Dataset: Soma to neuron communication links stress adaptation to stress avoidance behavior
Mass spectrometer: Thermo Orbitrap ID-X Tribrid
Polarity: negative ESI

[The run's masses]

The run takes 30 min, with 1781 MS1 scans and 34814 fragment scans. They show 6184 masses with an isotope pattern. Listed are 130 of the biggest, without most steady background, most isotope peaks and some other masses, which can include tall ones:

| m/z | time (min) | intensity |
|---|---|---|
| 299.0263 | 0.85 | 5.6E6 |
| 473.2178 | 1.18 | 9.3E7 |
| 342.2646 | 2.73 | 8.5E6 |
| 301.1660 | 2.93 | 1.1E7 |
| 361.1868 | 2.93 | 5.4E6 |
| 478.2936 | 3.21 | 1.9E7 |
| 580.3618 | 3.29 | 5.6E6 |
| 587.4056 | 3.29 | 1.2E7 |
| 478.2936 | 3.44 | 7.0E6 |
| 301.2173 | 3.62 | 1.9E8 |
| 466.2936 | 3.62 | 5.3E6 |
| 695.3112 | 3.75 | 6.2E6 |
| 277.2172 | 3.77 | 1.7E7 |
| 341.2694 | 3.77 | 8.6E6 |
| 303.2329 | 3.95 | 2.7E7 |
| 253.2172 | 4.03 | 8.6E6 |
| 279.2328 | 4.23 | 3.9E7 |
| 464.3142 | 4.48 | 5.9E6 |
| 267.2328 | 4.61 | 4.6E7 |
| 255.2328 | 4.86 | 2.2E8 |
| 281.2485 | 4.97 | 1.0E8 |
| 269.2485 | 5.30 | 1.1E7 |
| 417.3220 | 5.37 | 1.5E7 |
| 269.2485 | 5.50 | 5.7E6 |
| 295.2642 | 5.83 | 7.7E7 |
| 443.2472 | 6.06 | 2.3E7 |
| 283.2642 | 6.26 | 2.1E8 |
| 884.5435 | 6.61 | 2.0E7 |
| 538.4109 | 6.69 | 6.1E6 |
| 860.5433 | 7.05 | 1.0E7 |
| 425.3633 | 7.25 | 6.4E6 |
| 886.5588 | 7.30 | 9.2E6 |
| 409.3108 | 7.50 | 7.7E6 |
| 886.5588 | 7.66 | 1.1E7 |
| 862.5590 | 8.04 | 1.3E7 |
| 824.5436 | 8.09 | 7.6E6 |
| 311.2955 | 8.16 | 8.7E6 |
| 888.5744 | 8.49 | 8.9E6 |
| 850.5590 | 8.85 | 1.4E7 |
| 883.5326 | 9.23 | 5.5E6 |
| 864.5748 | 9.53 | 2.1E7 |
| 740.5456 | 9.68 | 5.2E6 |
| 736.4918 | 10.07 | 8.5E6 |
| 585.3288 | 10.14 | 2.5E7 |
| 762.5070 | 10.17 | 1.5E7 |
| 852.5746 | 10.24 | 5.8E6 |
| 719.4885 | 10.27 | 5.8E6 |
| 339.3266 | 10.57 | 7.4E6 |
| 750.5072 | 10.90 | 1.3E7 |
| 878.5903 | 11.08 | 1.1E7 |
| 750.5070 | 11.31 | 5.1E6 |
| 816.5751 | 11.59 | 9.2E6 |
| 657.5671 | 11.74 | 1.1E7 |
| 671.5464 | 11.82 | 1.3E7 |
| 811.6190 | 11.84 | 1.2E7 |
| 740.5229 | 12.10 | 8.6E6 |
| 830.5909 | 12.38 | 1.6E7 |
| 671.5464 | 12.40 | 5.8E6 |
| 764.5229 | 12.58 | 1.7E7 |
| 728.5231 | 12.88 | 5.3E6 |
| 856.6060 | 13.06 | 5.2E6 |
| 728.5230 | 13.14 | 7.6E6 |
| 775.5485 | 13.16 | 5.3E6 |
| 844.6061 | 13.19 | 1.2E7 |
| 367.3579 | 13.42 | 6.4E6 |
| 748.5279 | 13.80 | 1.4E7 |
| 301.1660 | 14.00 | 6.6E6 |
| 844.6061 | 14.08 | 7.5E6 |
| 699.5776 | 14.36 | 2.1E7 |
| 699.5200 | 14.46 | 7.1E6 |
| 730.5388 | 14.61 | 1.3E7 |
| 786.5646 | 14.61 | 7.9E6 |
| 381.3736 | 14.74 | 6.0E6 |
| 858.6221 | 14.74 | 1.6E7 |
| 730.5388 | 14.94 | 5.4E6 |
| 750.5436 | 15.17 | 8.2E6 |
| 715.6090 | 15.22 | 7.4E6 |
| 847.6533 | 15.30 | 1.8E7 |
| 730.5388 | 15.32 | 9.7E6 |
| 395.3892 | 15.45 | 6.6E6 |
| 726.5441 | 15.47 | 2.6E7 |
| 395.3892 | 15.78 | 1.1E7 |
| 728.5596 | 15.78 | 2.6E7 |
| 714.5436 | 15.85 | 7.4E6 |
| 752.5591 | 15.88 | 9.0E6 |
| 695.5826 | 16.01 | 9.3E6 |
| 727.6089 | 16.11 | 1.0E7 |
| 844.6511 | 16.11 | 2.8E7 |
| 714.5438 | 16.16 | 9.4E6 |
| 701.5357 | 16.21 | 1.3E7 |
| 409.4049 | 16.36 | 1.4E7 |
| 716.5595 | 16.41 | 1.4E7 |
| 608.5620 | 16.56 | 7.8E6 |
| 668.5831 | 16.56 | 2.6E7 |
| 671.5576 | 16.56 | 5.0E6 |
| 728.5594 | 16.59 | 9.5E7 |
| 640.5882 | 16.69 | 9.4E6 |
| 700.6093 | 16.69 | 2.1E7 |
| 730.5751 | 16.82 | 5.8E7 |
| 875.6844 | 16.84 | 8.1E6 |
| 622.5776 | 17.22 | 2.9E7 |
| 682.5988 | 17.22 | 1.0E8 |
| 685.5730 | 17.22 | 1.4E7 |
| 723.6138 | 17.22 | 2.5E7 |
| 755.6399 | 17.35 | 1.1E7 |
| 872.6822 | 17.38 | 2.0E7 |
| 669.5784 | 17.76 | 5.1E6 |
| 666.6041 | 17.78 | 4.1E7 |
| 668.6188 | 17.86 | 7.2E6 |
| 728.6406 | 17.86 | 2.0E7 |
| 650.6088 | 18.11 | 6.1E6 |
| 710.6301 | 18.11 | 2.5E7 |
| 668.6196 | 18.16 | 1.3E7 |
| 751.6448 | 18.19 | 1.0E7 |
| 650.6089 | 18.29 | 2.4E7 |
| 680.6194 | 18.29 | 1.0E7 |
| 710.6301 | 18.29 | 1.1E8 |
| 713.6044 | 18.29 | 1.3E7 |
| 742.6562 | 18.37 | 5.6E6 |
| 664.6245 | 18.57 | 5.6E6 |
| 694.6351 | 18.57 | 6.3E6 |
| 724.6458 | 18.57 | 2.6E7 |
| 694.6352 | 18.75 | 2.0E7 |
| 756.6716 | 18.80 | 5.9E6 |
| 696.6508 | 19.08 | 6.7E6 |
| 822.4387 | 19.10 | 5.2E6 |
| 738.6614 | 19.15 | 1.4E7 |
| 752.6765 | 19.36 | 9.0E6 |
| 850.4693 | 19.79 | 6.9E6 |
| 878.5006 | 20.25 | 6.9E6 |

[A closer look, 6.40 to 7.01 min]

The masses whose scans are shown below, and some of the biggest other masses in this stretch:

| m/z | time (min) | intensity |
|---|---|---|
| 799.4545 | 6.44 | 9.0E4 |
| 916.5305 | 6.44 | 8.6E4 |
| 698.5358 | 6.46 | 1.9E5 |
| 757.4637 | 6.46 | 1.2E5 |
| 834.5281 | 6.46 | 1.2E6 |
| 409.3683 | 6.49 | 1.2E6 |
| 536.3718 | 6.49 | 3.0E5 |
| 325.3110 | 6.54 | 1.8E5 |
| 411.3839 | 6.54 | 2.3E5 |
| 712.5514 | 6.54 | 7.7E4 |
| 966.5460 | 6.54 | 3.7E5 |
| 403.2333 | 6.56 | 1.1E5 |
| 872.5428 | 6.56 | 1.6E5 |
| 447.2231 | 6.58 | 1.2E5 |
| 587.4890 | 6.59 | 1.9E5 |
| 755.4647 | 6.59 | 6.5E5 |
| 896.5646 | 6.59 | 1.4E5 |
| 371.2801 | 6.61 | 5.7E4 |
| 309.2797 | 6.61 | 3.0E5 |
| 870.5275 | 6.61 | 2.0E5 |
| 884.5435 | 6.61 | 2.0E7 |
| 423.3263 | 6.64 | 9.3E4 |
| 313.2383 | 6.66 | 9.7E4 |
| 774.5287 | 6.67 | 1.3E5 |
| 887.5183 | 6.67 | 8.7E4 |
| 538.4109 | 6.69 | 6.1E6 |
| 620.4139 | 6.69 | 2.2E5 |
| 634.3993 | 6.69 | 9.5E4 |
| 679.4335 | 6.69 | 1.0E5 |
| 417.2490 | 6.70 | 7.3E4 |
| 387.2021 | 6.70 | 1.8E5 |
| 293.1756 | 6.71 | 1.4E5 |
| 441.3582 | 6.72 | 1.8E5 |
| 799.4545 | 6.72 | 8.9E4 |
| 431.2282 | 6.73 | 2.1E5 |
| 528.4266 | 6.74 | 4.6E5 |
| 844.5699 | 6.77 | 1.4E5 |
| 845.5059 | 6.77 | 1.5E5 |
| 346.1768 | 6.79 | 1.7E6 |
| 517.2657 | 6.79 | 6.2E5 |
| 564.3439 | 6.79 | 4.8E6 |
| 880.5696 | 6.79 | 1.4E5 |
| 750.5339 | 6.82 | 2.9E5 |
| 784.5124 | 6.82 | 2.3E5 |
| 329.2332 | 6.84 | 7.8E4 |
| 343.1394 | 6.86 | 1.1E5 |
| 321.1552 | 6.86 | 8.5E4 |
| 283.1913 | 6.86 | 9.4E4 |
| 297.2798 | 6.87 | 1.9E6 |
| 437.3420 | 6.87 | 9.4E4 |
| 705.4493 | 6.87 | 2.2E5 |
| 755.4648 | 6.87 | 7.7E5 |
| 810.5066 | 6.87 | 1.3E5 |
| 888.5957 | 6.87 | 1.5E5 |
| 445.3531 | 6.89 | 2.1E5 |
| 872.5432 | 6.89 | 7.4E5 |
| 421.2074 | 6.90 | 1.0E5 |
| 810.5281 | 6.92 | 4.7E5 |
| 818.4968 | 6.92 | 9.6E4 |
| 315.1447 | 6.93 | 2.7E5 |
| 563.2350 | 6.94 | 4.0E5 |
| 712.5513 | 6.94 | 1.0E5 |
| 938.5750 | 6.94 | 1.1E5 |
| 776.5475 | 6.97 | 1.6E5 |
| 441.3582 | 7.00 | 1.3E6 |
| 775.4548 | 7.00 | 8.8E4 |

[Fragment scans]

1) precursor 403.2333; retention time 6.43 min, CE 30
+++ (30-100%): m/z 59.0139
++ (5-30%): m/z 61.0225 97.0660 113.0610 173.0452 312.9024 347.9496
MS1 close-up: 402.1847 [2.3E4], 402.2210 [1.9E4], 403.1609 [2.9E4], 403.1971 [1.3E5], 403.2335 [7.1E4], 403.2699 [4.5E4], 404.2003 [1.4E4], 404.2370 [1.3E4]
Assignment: The ion is C20H35O8-.
Peaks: 173.0452: C7H9O5- | 113.0610: C6H9O2- | 97.0660: C6H9O- | 59.0139: C2H3O2-

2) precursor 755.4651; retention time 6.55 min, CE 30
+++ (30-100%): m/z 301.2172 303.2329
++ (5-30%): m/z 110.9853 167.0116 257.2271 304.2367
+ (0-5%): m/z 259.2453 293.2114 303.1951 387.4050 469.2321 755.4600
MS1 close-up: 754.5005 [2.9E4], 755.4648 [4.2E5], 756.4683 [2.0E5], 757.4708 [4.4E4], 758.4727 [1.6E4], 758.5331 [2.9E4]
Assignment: C44H68O8P-; most likely C44H69O8P as [M-H]-. No structure assigned. Class: Glycerophospholipids.
Possible structures for C44H69O8P [M-H]- (probability): CCC=CCC=CCC=CCC=CCC=CCCCC(=O)OC(COC(=O)CCCC=CCC=CCC=CCC=CCCCCC)COP(=O)(O)OC (in silico), p=15% | other, p=85%
Peaks: 755.4600: precursor | 303.2329: C20H31O2- | 301.2172: C20H29O2- | 257.2271: C19H29- | 167.0116: C4H8O5P- | 110.9853: CH4O4P-

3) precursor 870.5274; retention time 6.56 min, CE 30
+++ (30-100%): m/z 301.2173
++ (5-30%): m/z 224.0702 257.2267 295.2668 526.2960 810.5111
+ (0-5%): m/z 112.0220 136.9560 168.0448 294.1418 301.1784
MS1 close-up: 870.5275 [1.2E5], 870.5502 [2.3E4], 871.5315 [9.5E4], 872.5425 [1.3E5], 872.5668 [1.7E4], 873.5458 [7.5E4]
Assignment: The fragments point to phosphatidylcholine: PC 20:5_20:5, C48H76NO8P, [M+HCOO]-.
Peaks: 301.2173: C20H29O2- | 257.2267: C19H29- | 224.0702: C7H15NO5P- | 168.0448: C11H6NO-

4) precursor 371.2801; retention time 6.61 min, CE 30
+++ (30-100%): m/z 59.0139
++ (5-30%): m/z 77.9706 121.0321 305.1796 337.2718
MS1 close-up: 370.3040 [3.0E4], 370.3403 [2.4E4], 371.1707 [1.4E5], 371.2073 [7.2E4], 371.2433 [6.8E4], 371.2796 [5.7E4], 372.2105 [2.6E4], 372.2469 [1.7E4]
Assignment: Tentative composition C21H39O5-. The spectrum may be mixed.
Peaks: 59.0139: C2H3O2-

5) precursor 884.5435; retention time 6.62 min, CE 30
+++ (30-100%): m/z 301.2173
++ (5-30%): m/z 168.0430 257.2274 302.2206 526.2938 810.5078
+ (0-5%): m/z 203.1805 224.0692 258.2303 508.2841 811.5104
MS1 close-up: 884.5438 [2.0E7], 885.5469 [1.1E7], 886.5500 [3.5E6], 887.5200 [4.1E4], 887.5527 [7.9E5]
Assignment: phosphatidylcholine; PC 20:5_20:5; C48H76NO8P; [M+CH3COO]-. Double-bond positions are not determined.
Peaks: 810.5078: C47H73NO8P- loss of C3H6O2 | 526.2938: C27H45NO7P- | 301.2173: C20H29O2- | 257.2274: C19H29- | 168.0430: C4H11NO4P-

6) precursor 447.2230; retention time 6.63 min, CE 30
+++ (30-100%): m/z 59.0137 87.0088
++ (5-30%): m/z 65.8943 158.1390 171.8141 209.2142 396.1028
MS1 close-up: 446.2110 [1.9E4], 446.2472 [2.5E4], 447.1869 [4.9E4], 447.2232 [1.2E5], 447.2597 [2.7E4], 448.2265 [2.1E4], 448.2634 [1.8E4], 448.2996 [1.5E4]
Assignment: The ion is C21H35O10-.
Peaks: 87.0088: C3H3O3- | 59.0137: C2H3O2-

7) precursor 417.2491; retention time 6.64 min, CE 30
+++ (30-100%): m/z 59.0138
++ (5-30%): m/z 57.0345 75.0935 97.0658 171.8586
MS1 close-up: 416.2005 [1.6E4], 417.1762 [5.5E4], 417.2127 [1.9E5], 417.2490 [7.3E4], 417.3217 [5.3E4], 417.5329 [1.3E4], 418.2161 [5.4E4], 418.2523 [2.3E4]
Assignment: The ion is C21H37O8-.
Peaks: 97.0658: C6H9O- | 59.0138: C2H3O2- | 57.0345: C3H5O-

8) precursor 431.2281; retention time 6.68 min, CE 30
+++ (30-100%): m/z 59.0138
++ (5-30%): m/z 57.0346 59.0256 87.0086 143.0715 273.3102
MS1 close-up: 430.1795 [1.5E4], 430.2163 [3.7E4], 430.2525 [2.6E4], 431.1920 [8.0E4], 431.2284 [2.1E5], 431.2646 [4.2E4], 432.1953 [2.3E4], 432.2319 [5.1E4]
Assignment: Tentative composition C21H35O9-.
Peaks: 143.0715: C7H11O3- | 87.0086: C3H3O3- | 59.0138: C2H3O2- | 57.0346: C3H5O-

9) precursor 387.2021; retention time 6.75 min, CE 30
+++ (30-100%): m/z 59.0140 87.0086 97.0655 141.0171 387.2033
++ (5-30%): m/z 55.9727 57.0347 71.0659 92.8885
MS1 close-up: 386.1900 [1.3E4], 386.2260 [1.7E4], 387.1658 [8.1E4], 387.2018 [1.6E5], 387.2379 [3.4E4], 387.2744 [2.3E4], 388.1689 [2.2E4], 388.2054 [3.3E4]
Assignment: The ion is C19H31O8-.
Peaks: 387.2033: precursor | 97.0655: C6H9O- | 87.0086: C3H3O3- | 59.0140: C2H3O2- | 57.0347: C3H5O-

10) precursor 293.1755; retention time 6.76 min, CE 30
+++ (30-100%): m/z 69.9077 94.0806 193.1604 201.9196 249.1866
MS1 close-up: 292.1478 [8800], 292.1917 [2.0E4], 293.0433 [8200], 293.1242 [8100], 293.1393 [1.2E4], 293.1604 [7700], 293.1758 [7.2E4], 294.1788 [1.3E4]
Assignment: The ion is C17H25O4-.
Peaks: 249.1866: C16H25O2- loss of CO2 | 193.1604: C13H21O-

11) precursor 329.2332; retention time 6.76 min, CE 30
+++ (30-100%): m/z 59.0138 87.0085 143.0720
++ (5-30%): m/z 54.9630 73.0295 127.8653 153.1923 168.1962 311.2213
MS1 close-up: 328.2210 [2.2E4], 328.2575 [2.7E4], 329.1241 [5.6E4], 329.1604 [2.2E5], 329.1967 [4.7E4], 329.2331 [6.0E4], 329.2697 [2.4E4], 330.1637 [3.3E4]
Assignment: The ion is C18H33O5-.
Peaks: 143.0720: C7H11O3- | 87.0085: C3H3O3- | 73.0295: C3H5O2- | 59.0138: C2H3O2-

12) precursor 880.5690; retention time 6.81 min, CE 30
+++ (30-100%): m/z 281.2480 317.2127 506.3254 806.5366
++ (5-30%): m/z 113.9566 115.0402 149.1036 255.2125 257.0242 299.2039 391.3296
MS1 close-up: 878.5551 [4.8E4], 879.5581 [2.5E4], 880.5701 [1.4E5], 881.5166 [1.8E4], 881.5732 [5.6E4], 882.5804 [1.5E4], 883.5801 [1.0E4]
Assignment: C48H83NO11P-; most likely C46H80NO9P as [M+CH3COO]-. No structure assigned. Class: Glycerophospholipids.
Peaks: 506.3254: C25H49NO7P- | 317.2127: C20H29O3- | 281.2480: C18H33O2- | 255.2125: C19H27- | 115.0402: C5H7O3-

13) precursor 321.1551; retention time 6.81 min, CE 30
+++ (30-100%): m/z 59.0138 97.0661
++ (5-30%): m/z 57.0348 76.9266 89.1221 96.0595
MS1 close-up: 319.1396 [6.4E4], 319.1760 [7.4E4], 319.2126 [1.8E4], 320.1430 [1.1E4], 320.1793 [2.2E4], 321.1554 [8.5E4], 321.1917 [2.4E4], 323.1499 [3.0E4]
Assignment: Tentative composition C14H25O8-. A better scan would help confirm this.
Peaks: 97.0661: C6H9O- | 59.0138: C2H3O2- | 57.0348: C3H5O-

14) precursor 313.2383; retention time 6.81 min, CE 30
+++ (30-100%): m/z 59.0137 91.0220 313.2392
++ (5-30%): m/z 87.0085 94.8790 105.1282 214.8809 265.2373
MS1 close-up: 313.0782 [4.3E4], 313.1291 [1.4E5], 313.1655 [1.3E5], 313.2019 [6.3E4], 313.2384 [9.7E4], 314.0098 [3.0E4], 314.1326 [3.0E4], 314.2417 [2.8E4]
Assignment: The ion is C18H33O4-. A better scan would help confirm this. The spectrum may be mixed.

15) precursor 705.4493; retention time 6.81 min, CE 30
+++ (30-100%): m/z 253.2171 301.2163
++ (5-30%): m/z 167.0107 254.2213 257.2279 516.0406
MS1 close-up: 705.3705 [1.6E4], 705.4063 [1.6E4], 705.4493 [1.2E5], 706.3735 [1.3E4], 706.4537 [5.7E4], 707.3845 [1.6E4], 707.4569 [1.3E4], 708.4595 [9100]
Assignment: [M-H]- of C40H67O8P; a weak lead is CCC=CCC=CCC=CCC=CCC=CCCCC(=O)OC(COC(=O)CCCCCCCC=CCCCCCC)COP(=O)(O)OC or something close to it. Class: Glycerophospholipids.
Peaks: 301.2163: C20H29O2- | 257.2279: C19H29- | 253.2171: C16H29O2- | 167.0107: C4H8O5P-

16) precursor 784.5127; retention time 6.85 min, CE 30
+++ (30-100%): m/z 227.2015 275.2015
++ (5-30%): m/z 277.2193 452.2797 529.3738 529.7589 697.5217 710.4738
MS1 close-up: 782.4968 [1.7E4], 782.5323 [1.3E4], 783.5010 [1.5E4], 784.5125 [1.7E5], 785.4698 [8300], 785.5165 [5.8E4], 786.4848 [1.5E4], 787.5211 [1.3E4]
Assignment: Lipid: PC 14:0_18:4 (C40H72NO8P, [M+CH3COO]-). Double-bond positions are not determined.
Peaks: 275.2015: C18H27O2- | 227.2015: C14H27O2-

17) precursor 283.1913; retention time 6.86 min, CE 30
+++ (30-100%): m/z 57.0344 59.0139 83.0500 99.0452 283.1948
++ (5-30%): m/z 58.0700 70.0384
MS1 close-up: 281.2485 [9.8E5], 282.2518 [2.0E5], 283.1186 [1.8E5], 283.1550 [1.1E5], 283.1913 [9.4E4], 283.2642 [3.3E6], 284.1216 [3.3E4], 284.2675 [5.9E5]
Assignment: The ion is C16H27O4-.
Peaks: 283.1948: precursor | 99.0452: C5H7O2- | 83.0500: C5H7O- | 59.0139: C2H3O2- | 57.0344: C3H5O-

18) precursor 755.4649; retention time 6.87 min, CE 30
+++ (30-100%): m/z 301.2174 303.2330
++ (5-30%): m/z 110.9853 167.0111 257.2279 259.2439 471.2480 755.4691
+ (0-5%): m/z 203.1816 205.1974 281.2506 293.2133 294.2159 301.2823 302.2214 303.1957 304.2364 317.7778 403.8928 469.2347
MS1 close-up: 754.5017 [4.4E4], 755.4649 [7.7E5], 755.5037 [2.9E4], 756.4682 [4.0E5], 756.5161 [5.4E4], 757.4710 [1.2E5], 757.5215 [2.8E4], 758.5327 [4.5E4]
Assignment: C44H68O8P-; most likely C44H69O8P as [M-H]-. No structure assigned. Class: Glycerophospholipids.
Possible structures for C44H69O8P [M-H]- (probability): CCC=CCC=CCC=CCC=CCC=CCCCC(=O)OC(COC(=O)CCCC=CCC=CCC=CCC=CCCCCC)COP(=O)(O)OC (in silico), p=15% | other, p=85%
Peaks: 755.4691: precursor | 303.2330: C20H31O2- | 301.2174: C20H29O2- | 259.2439: C19H31- | 257.2279: C19H29- | 167.0111: C4H8O5P- | 110.9853: CH4O4P-

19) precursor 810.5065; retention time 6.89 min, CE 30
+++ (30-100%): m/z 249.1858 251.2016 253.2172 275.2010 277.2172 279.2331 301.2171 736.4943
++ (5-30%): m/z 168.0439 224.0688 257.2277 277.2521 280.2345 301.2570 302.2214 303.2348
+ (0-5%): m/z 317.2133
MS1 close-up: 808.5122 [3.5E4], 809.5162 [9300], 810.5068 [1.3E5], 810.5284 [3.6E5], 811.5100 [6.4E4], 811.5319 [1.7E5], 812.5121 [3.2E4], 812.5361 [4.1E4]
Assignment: C47H73NO8P-; most likely C47H74NO8P as [M-H]-. No structure assigned. Class: Glycerophospholipids.
Peaks: 301.2171: C20H29O2- | 279.2331: C18H31O2- | 277.2172: C18H29O2- | 275.2010: C18H27O2- | 257.2277: C19H29- | 253.2172: C16H29O2- | 251.2016: C16H27O2- | 249.1858: C16H25O2- | 224.0688: C7H15NO5P- | 168.0439: C4H11NO4P-

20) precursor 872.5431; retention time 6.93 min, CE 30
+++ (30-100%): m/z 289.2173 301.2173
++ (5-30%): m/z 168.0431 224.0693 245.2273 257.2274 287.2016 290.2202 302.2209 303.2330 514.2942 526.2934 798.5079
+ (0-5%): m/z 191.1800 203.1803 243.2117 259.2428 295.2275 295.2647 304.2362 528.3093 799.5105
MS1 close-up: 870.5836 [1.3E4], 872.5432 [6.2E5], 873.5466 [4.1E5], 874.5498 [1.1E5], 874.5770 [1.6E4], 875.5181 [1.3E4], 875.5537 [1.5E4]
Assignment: Fragments are those of a phosphatidylcholine. Mass fits PC 19:4_20:5, C47H76NO8P, as [M+CH3COO]-.
Peaks: 798.5079: C46H73NO8P- loss of C3H6O2 | 526.2934: C27H45NO7P- | 514.2942: C26H45NO7P- | 303.2330: C20H31O2- | 301.2173: C20H29O2- | 289.2173: C19H29O2- | 287.2016: C19H27O2- | 257.2274: C19H29- | 245.2273: C18H29- | 224.0693: C7H15NO5P- | 168.0431: C4H11NO4P-

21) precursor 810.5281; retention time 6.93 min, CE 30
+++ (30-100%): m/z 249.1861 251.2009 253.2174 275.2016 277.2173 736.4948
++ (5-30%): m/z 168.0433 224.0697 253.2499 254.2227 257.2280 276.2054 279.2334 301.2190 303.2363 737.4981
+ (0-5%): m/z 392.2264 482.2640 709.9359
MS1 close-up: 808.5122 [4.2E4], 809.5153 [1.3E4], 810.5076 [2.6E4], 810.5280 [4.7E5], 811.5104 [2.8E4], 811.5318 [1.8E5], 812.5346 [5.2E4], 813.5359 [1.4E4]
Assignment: phosphatidylcholine; PC 34:5; C42H74NO8P; [M+CH3COO]-.
Peaks: 279.2334: C18H31O2- | 277.2173: C18H29O2- | 275.2016: C18H27O2- | 257.2280: C19H29- | 253.2174: C16H29O2- | 251.2009: C16H27O2- | 249.1861: C16H25O2- | 224.0697: C7H15NO5P- | 168.0433: C4H11NO4P-

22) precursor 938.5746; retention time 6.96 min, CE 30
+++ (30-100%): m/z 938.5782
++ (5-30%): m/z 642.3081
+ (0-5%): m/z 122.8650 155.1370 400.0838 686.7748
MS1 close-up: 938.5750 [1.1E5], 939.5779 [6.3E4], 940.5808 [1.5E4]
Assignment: Tentative composition C50H85NO13P-. A better scan would help confirm this.

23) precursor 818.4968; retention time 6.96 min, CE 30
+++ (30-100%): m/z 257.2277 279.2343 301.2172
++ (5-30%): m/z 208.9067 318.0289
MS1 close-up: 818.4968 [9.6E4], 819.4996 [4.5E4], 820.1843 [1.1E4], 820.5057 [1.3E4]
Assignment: Elutes with scan 21, and the two masses fit one molecule, C42H74NO8P, as [M+CH3COO]- there and [M-H+HCOONa]- here. Without that clue: Likely the lipid PE 40:8;O2 (C45H74NO10P, [M-H]-).
Peaks: 318.0289: C15H11O6P-• | 301.2172: C20H29O2- | 257.2277: C19H29-

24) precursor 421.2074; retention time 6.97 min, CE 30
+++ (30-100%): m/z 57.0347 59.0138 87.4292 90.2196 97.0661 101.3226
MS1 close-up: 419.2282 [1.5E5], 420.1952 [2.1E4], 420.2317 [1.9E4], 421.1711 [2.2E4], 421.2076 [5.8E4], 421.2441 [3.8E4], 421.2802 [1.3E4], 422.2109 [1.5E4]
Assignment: Tentative composition C19H33O10-. The spectrum may be mixed.
Peaks: 97.0661: C6H9O- | 59.0138: C2H3O2- | 57.0347: C3H5O-

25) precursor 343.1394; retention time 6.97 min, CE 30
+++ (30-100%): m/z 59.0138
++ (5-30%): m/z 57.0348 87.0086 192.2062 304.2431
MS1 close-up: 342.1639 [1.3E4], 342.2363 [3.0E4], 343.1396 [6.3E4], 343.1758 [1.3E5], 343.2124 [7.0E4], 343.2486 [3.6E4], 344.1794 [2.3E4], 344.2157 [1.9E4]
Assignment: The ion is C16H23O8-.
Peaks: 87.0086: C3H3O3- | 59.0138: C2H3O2- | 57.0348: C3H5O-

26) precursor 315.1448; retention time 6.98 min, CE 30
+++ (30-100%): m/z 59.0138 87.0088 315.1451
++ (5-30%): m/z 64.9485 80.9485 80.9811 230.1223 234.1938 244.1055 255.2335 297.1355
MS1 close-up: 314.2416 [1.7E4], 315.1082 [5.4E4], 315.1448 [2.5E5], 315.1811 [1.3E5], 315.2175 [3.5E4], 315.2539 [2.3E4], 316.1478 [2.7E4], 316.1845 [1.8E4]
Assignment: The ion is C15H23O7-. A better scan would help confirm this.
Peaks: 315.1451: precursor | 87.0088: C3H3O3- | 59.0138: C2H3O2-

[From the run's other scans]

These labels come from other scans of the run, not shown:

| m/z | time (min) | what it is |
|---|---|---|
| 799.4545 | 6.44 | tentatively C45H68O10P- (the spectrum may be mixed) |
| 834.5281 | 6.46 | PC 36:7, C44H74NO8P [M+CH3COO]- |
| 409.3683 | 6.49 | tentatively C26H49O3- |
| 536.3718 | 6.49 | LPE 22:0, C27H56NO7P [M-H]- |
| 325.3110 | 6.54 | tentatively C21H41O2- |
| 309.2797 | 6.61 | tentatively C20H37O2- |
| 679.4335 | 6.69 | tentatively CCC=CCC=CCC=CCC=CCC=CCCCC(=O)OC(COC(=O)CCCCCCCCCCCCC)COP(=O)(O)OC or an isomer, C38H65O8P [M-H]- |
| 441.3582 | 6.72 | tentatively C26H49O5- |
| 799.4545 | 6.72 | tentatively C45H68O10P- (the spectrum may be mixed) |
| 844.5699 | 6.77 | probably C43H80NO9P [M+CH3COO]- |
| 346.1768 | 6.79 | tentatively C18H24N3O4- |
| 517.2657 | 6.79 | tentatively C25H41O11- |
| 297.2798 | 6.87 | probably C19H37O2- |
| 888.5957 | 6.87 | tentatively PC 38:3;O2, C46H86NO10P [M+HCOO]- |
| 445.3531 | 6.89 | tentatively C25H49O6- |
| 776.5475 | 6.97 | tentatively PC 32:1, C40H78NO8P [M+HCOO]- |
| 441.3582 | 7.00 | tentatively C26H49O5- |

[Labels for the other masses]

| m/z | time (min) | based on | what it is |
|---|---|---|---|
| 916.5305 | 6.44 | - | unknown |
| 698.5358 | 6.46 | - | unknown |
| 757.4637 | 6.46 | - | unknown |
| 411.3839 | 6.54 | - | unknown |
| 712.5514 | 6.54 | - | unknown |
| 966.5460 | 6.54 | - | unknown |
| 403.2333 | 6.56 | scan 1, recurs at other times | C20H35O8- (perhaps background, or a peak's tail) |
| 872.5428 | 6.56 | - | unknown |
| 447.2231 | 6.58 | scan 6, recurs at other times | C21H35O10- (perhaps background, or a peak's tail) |
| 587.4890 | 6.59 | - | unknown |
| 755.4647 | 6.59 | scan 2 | probably C44H69O8P [M-H]- |
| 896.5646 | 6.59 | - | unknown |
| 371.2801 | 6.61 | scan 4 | tentatively C21H39O5- (the spectrum may be mixed) |
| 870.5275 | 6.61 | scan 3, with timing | probably [M+HCOO]- of the molecule that gives 884.5435 (PC 20:5_20:5) |
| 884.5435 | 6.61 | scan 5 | PC 20:5_20:5, C48H76NO8P [M+CH3COO]- |
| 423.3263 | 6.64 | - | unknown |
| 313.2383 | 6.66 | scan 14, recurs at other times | probably C18H33O4- (the spectrum may be mixed) (perhaps background, or a peak's tail) |
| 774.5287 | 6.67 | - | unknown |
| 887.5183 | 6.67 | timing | probably [M+NO3]- of the molecule that gives 884.5435 (PC 20:5_20:5) |
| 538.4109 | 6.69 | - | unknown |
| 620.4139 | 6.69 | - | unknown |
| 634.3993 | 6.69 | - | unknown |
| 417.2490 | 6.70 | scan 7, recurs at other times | C21H37O8- (perhaps background, or a peak's tail) |
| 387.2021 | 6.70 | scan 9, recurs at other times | C19H31O8- (perhaps background, or a peak's tail) |
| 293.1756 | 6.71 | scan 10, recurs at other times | C17H25O4- (perhaps background, or a peak's tail) |
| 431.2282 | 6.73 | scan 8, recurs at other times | tentatively C21H35O9- (perhaps background, or a peak's tail) |
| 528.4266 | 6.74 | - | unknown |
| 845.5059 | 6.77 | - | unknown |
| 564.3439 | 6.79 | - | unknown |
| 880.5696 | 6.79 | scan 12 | probably C46H80NO9P [M+CH3COO]- |
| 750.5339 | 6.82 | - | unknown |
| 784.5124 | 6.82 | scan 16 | PC 14:0_18:4, C40H72NO8P [M+CH3COO]- |
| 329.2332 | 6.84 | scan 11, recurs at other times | C18H33O5- (perhaps background, or a peak's tail) |
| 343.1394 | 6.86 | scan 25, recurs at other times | C16H23O8- (perhaps background, or a peak's tail) |
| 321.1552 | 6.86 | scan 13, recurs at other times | tentatively C14H25O8- (perhaps background, or a peak's tail) |
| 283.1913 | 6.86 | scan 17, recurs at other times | C16H27O4- (perhaps background, or a peak's tail) |
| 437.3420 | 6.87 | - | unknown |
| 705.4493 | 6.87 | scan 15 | tentatively CCC=CCC=CCC=CCC=CCC=CCCCC(=O)OC(COC(=O)CCCCCCCC=CCCCCCC)COP(=O)(O)OC or an isomer, C40H67O8P [M-H]- |
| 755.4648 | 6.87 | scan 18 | probably C44H69O8P [M-H]- |
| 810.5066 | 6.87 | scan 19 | probably C47H74NO8P [M-H]- |
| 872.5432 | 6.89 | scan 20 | PC 19:4_20:5, C47H76NO8P [M+CH3COO]- |
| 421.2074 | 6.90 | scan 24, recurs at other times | tentatively C19H33O10- (the spectrum may be mixed) (perhaps background, or a peak's tail) |
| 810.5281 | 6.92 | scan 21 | PC 34:5, C42H74NO8P [M+CH3COO]- |
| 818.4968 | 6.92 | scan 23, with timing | likely PE 40:8;O2, C45H74NO10P [M-H]-, though it may just be [M-H+HCOONa]- of the molecule that gives 810.5281 (PC 34:5) |
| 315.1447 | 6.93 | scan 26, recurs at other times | probably C15H23O7- (perhaps background, or a peak's tail) |
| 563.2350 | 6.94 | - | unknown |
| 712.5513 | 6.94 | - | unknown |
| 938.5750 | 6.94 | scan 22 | tentatively C50H85NO13P- |
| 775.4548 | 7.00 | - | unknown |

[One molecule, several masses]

- At 6.61 min, 3 masses probably come from one molecule, PC 20:5_20:5 (C48H76NO8P): 884.5435 [M+CH3COO]-, 870.5275 [M+HCOO]- and 887.5183 [M+NO3]-.